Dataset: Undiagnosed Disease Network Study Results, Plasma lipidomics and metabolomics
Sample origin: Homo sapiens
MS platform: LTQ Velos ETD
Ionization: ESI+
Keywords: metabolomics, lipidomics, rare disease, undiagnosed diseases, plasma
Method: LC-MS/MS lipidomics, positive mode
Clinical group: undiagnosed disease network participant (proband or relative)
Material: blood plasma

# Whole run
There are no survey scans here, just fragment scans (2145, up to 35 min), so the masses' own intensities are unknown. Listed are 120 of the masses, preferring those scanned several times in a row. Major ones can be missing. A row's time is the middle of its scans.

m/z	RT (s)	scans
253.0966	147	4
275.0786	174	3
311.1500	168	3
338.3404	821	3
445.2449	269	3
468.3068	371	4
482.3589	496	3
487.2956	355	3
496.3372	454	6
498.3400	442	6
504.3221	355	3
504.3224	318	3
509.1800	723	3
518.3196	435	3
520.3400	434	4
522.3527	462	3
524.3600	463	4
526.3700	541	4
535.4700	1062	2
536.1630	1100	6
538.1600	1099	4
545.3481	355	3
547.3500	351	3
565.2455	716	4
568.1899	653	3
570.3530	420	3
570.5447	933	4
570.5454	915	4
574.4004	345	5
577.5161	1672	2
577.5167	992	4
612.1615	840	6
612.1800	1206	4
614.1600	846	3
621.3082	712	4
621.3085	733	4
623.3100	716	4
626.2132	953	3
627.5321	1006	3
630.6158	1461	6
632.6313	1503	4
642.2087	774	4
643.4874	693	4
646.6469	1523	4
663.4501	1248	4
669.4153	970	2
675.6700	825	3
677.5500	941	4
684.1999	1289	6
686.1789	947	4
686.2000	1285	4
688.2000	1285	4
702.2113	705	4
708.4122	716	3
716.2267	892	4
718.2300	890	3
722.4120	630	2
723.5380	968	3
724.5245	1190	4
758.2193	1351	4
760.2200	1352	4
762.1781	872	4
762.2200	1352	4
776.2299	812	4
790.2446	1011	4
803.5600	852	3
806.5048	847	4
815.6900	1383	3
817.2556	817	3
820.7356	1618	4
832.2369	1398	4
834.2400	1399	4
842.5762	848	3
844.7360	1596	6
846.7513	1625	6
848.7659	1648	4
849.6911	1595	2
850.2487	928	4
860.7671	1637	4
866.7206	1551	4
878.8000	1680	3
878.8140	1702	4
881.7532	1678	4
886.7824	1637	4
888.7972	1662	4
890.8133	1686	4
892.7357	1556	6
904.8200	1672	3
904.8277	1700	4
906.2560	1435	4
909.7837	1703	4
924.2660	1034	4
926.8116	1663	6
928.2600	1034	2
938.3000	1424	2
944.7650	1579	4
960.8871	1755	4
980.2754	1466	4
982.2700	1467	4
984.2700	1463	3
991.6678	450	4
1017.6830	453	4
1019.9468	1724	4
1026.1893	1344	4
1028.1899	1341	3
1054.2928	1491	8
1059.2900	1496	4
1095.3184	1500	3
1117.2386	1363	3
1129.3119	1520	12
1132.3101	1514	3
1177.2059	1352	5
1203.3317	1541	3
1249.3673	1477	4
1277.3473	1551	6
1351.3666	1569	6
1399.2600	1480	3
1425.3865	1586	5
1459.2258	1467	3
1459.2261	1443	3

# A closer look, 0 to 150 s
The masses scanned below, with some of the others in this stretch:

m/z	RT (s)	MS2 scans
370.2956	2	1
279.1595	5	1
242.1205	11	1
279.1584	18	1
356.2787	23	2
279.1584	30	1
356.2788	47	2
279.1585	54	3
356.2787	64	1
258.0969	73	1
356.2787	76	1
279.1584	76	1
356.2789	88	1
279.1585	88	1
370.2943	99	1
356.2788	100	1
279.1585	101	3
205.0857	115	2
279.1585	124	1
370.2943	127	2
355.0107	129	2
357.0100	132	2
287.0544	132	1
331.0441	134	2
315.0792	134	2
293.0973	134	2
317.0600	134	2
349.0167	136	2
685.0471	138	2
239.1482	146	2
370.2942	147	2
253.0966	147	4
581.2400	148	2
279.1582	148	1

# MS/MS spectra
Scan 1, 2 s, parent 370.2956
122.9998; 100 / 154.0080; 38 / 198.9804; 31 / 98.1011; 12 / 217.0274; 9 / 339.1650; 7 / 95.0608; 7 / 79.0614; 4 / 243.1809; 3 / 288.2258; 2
Ion formula probably C21H40NO4+. This scan alone may not settle the call. Much of the strong signal is not assigned to this ion.

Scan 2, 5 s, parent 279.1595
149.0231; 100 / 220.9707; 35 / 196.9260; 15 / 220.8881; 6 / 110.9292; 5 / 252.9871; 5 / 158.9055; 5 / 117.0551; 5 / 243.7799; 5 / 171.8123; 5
C16H23O4+; most likely C16H22O4 as [M+H]+. No structure assigned. Confidence 0.93.
Peaks: 117.0551: C5H9O3+; 149.0231: C8H5O3+

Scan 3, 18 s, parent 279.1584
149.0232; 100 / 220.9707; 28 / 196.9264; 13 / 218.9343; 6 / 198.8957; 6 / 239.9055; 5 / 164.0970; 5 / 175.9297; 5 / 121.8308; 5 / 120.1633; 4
C16H23O4+; most likely C16H22O4 as [M+H]+. No structure assigned. This scan alone may not settle the call. Confidence 0.71.
Chance of each structure for C16H22O4 [M+H]+: Diisobutyl phthalate, CC(C)COC(=O)c1ccccc1C(=O)OCC(C)C 0.22; Octyl hydrogen phthalate, CCCCCCCCOC(=O)c1ccccc1C(=O)O 0.03; not listed 0.75
Peaks: 149.0232: C8H5O3+

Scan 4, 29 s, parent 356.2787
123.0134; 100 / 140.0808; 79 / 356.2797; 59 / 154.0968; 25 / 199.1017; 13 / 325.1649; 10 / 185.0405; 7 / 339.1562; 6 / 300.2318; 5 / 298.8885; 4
Ion formula probably C20H38NO4+. This scan alone may not settle the call. Much of the strong signal is not assigned to this ion.

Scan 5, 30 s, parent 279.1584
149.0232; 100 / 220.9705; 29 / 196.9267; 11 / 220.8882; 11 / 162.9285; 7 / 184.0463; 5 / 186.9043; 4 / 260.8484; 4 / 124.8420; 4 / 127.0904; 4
C16H23O4+; most likely C16H22O4 as [M+H]+. No structure assigned. This scan alone may not settle the call. Confidence 0.70.
Chance of each structure for C16H22O4 [M+H]+: Dibutyl phthalate, CCCCOC(=O)c1ccccc1C(=O)OCCCC 0.22; Diisobutyl phthalate, CC(C)COC(=O)c1ccccc1C(=O)OCC(C)C 0.06; Octyl hydrogen phthalate, CCCCCCCCOC(=O)c1ccccc1C(=O)O 0.05; not listed 0.67
Peaks: 149.0232: C8H5O3+

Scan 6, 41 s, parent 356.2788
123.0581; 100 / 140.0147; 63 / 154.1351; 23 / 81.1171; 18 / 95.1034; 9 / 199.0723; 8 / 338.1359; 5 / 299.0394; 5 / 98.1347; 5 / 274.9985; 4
Ion formula probably C20H38NO4+. This scan alone may not settle the call. Much of the strong signal is not assigned to this ion.

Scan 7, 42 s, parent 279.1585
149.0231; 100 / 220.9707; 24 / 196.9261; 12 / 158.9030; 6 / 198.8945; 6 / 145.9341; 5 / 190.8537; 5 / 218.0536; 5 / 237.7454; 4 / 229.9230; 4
Ion formula probably C16H23O4+. This scan alone may not settle the call. Confidence 0.85.
Chance of each structure for C16H22O4 [M+H]+: Dibutyl phthalate, CCCCOC(=O)c1ccccc1C(=O)OCCCC 0.22; Diisobutyl phthalate, CC(C)COC(=O)c1ccccc1C(=O)OCC(C)C 0.06; Octyl hydrogen phthalate, CCCCCCCCOC(=O)c1ccccc1C(=O)O 0.05; not listed 0.67
Peaks: 149.0231: C8H5O3+

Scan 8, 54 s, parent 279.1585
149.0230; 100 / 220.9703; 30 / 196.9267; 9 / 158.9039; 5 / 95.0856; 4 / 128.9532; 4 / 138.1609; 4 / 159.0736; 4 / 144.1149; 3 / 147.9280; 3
C16H23O4+; most likely C16H22O4 as [M+H]+. No structure assigned. Confidence 0.94. Likely class: Benzene and substituted derivatives.
Peaks: 95.0856: C7H11+; 149.0230: C8H5O3+

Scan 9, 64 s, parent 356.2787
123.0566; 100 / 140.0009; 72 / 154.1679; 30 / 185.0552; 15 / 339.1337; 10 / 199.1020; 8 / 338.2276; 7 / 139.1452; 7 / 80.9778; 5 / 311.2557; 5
Ion formula probably C20H38NO4+. This scan alone may not settle the call. Much of the strong signal is not assigned to this ion.

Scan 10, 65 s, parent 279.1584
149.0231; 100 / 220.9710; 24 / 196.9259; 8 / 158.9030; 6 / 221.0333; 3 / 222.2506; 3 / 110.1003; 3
C16H23O4+; most likely C16H22O4 as [M+H]+. No structure assigned. Confidence 0.95.
Peaks: 149.0231: C8H5O3+

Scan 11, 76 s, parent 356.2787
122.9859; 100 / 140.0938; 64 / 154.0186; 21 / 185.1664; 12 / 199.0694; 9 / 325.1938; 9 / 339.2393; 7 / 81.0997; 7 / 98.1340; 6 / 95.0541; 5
Ion formula probably C20H38NO4+. This scan alone may not settle the call. Much of the strong signal is not assigned to this ion.

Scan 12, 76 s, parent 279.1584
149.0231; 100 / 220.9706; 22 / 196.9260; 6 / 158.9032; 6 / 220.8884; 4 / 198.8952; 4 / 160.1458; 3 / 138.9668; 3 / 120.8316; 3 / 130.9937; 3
C16H23O4+; most likely C16H22O4 as [M+H]+. No structure assigned. Confidence 0.94.
Peaks: 149.0231: C8H5O3+

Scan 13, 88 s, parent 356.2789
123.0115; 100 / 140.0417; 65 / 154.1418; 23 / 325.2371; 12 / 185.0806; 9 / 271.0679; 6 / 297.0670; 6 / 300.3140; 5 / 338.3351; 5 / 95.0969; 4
Ion formula probably C20H38NO4+. This scan alone may not settle the call. Much of the strong signal is not assigned to this ion.

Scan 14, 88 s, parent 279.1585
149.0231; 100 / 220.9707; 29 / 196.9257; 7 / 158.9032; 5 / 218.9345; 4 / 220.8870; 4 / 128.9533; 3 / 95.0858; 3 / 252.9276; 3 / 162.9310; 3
C16H23O4+; most likely C16H22O4 as [M+H]+. No structure assigned. Confidence 0.94.
Peaks: 149.0231: C8H5O3+

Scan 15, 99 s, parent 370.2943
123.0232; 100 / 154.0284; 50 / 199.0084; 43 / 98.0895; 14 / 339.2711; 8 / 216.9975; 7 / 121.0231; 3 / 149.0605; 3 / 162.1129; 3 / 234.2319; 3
Ion formula probably C21H40NO4+. This scan alone may not settle the call.

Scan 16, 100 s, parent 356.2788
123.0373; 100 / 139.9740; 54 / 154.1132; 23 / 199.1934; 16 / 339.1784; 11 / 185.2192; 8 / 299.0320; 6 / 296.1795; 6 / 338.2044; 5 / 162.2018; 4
Ion formula probably C20H38NO4+. This scan alone may not settle the call. Much of the strong signal is not assigned to this ion.

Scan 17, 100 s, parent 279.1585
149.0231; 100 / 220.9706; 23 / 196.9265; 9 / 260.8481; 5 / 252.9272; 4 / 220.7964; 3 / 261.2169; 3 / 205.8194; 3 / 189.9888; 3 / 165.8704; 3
C16H23O4+; most likely C16H22O4 as [M+H]+. No structure assigned. Confidence 0.94.
Peaks: 149.0231: C8H5O3+

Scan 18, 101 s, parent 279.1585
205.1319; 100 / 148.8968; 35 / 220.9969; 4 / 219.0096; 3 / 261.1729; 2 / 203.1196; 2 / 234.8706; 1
The ion is C16H23O4+. This scan alone may not settle the call. Much of the strong signal is not assigned to this ion.

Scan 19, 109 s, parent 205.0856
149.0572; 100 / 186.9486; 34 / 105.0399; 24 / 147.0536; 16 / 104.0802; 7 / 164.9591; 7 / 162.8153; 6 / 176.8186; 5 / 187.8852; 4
Ion formula probably C12H13O3+. This scan alone may not settle the call. Much of the strong signal is not assigned to this ion.

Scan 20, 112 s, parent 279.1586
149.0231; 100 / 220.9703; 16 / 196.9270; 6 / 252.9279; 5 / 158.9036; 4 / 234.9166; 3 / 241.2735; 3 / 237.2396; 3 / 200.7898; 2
C16H23O4+; most likely C16H22O4 as [M+H]+. No structure assigned. Confidence 0.95.
Peaks: 149.0231: C8H5O3+

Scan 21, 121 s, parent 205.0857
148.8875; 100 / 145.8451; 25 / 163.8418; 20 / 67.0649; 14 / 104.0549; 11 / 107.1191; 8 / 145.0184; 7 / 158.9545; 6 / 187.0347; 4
Ion formula probably C12H13O3+. This scan alone may not settle the call. Much of the strong signal is not assigned to this ion.

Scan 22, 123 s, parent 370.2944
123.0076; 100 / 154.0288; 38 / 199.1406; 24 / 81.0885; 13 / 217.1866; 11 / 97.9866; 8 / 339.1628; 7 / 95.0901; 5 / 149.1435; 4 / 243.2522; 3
Ion formula probably C21H40NO4+. This scan alone may not settle the call. Confidence 0.69.
Peaks: 97.9866: C3NO3+

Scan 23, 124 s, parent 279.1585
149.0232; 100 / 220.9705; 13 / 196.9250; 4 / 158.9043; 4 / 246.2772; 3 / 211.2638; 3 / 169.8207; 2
C16H23O4+; most likely C16H22O4 as [M+H]+. No structure assigned. Confidence 0.96.
Peaks: 149.0232: C8H5O3+

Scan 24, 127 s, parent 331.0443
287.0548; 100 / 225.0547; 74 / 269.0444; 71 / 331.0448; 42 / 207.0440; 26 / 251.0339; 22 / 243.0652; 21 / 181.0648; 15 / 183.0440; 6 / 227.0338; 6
Neutral losses: CO2 to 287.0548. Candidate ion formulas, none certain: C16H11O8+ 0.82; C11H16NaO8S+ 0.16. Assuming C16H11O8+: assigned product ions: 287.0548 C15H11O6+, 269.0444 C15H9O5+, 243.0652 C14H11O4+, 227.0338 C13H7O4+, 225.0547 C14H9O3+, 183.0440 C12H7O2+, 181.0648 C13H9O+.

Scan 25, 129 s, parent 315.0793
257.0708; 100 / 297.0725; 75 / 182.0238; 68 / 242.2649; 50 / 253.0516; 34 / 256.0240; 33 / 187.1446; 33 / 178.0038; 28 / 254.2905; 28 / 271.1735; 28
The ion is C10H16N2NaO8+. Another ion of the same compound would help confirm this. Much of the strong signal is not assigned to this ion.

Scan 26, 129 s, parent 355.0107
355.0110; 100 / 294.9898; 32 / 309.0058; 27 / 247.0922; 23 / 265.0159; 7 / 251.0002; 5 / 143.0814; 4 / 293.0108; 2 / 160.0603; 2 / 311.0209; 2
Neutral losses: CH2O2 to 309.0058, C2H4O2 to 294.9898. By mass alone: 143.0814 C6H11N2O2+.

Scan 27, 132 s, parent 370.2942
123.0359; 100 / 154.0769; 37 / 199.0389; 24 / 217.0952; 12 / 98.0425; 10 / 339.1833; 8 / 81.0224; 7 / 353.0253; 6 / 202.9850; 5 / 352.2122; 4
Ion formula probably C21H40NO4+. This scan alone may not settle the call.

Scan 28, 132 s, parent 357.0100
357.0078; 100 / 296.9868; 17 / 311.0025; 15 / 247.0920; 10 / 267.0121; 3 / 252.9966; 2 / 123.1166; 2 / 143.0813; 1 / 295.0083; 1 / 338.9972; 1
By mass alone: 143.0813 C6H11N2O2+, 123.1166 C9H15+.

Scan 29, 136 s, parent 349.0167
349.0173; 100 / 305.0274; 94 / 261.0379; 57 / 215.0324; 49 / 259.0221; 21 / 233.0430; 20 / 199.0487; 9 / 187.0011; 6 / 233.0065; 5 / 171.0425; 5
Neutral losses: CO2 to 305.0274. Candidate ion formulas, none certain: C9H10N4O9P+ 0.25.

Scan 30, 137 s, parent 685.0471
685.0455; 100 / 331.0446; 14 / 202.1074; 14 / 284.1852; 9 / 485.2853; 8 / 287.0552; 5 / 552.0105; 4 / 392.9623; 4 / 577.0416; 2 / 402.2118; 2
No confident match or formula.

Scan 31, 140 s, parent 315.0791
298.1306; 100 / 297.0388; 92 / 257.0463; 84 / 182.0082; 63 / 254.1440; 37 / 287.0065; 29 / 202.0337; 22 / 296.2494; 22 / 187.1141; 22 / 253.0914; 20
The ion is C10H16N2NaO8+. Another ion of the same compound would help confirm this.

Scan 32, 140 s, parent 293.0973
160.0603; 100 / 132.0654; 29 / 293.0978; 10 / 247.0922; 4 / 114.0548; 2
C10H16N2O8, seen as [M+H]+; assigned to EDTA, O=C(O)CN(CCN(CC(=O)O)CC(=O)O)CC(=O)O. Confidence 0.94.
Chance of each structure for C10H16N2O8 [M+H]+: EDTA, O=C(O)CN(CCN(CC(=O)O)CC(=O)O)CC(=O)O 0.94; not listed 0.06
Peaks: 132.0654: C5H10NO3+; 160.0603: C6H10NO4+ (piece *CCN(CC(=O)O)CC(=O)O); 247.0922: C9H15N2O6+; 293.0978: C10H17N2O8+ precursor

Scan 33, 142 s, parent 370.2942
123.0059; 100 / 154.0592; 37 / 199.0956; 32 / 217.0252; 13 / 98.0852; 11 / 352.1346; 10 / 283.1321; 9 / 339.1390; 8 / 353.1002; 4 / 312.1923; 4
Ion formula probably C21H40NO4+. Much of the strong signal is not assigned to this ion.

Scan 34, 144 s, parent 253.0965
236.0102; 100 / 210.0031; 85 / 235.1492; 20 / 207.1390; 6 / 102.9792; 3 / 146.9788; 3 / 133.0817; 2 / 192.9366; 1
The ion is C15H13N2O2+. This scan alone may not settle the call. Much of the strong signal is not assigned to this ion.

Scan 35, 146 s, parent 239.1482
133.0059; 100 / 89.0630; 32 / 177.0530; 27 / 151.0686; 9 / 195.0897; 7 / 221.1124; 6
The ion is C10H23O6+. This scan alone may not settle the call. Much of the strong signal is not assigned to this ion.

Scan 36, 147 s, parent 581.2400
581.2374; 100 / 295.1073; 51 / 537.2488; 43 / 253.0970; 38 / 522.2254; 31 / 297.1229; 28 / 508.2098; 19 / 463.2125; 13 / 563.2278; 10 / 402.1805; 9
C33H33N4O6+; most likely C33H32N4O6 as [M+H]+. No structure assigned. Confidence 0.75.
Peaks: 253.0970: C15H13N2O2+; 295.1073: C17H15N2O3+; 297.1229: C17H17N2O3+; 402.1805: C24H24N3O3+; 508.2098: C32H30NO5+; 537.2488: C32H33N4O4+; 563.2278: C33H31N4O5+; 581.2374: C33H33N4O6+ precursor

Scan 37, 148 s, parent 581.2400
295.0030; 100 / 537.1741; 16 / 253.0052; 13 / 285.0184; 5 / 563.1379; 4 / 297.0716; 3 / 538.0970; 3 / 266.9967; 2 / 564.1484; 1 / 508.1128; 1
Ion formula probably C33H33N4O6+. This scan alone may not settle the call. Confidence 0.73.
Peaks: 537.1741: C30H25N4O6+

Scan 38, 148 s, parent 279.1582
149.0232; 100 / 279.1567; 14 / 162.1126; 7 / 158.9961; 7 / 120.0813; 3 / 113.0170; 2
C16H23O4+; most likely C16H22O4 as [M+H]+. No structure assigned. Confidence 0.83.
Chance of each structure for C16H22O4 [M+H]+: Dibutyl phthalate, CCCCOC(=O)c1ccccc1C(=O)OCCCC 0.27; Octyl hydrogen phthalate, CCCCCCCCOC(=O)c1ccccc1C(=O)O 0.07; Diisobutyl phthalate, CC(C)COC(=O)c1ccccc1C(=O)OCC(C)C 0.07; not listed 0.59
Peaks: 149.0232: C8H5O3+; 279.1567: C16H23O4+ precursor

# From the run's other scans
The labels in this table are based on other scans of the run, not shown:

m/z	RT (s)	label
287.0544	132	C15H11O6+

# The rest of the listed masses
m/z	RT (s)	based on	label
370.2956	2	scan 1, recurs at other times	tentatively C21H40NO4+ (the spectrum may be mixed) (perhaps background, or a peak's tail)
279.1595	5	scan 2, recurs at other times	probably C16H22O4 [M+H]+ (perhaps background, or a peak's tail)
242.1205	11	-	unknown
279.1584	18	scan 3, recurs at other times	probably C16H22O4 [M+H]+ (perhaps background, or a peak's tail)
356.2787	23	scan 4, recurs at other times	tentatively C20H38NO4+ (the spectrum may be mixed) (perhaps background, or a peak's tail)
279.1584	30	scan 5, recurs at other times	probably C16H22O4 [M+H]+ (perhaps background, or a peak's tail)
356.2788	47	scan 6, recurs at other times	tentatively C20H38NO4+ (the spectrum may be mixed) (perhaps background, or a peak's tail)
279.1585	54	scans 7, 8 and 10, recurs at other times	probably C16H22O4 [M+H]+ (perhaps background, or a peak's tail)
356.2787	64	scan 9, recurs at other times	tentatively C20H38NO4+ (the spectrum may be mixed) (perhaps background, or a peak's tail)
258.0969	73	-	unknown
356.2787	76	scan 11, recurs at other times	tentatively C20H38NO4+ (the spectrum may be mixed) (perhaps background, or a peak's tail)
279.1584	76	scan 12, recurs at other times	probably C16H22O4 [M+H]+ (perhaps background, or a peak's tail)
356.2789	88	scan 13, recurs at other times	tentatively C20H38NO4+ (the spectrum may be mixed) (perhaps background, or a peak's tail)
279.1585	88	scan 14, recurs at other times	probably C16H22O4 [M+H]+ (perhaps background, or a peak's tail)
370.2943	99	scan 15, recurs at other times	tentatively C21H40NO4+ (perhaps background, or a peak's tail)
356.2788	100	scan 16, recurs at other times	tentatively C20H38NO4+ (the spectrum may be mixed) (perhaps background, or a peak's tail)
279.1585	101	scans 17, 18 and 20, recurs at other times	probably C16H22O4 [M+H]+ (perhaps background, or a peak's tail)
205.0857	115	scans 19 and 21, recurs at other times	tentatively C12H13O3+ (the spectrum may be mixed) (perhaps background, or a peak's tail)
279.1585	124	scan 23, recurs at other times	probably C16H22O4 [M+H]+ (perhaps background, or a peak's tail)
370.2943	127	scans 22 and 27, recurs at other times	tentatively C21H40NO4+ (perhaps background, or a peak's tail)
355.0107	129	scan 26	unknown
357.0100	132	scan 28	unknown
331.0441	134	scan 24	unknown
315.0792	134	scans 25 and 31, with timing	probably [M+Na]+ of the molecule that gives 293.0973 (EDTA), usually a lab contaminant
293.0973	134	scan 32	EDTA, C10H16N2O8 [M+H]+, usually a lab contaminant
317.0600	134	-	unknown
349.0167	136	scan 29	unknown
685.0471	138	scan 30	unknown
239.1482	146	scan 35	probably C10H23O6+ (the spectrum may be mixed)
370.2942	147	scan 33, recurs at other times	tentatively C21H40NO4+ (the spectrum may be mixed) (perhaps background, or a peak's tail)
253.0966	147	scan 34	probably C15H13N2O2+ (the spectrum may be mixed)
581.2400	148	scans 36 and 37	probably C33H32N4O6 [M+H]+
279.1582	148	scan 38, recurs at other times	probably C16H22O4 [M+H]+ (perhaps background, or a peak's tail)

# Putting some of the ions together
- At 134 s, 2 masses probably come from one molecule, EDTA (C10H16N2O8), usually a lab contaminant: 293.0973 [M+H]+ and 315.0792 [M+Na]+.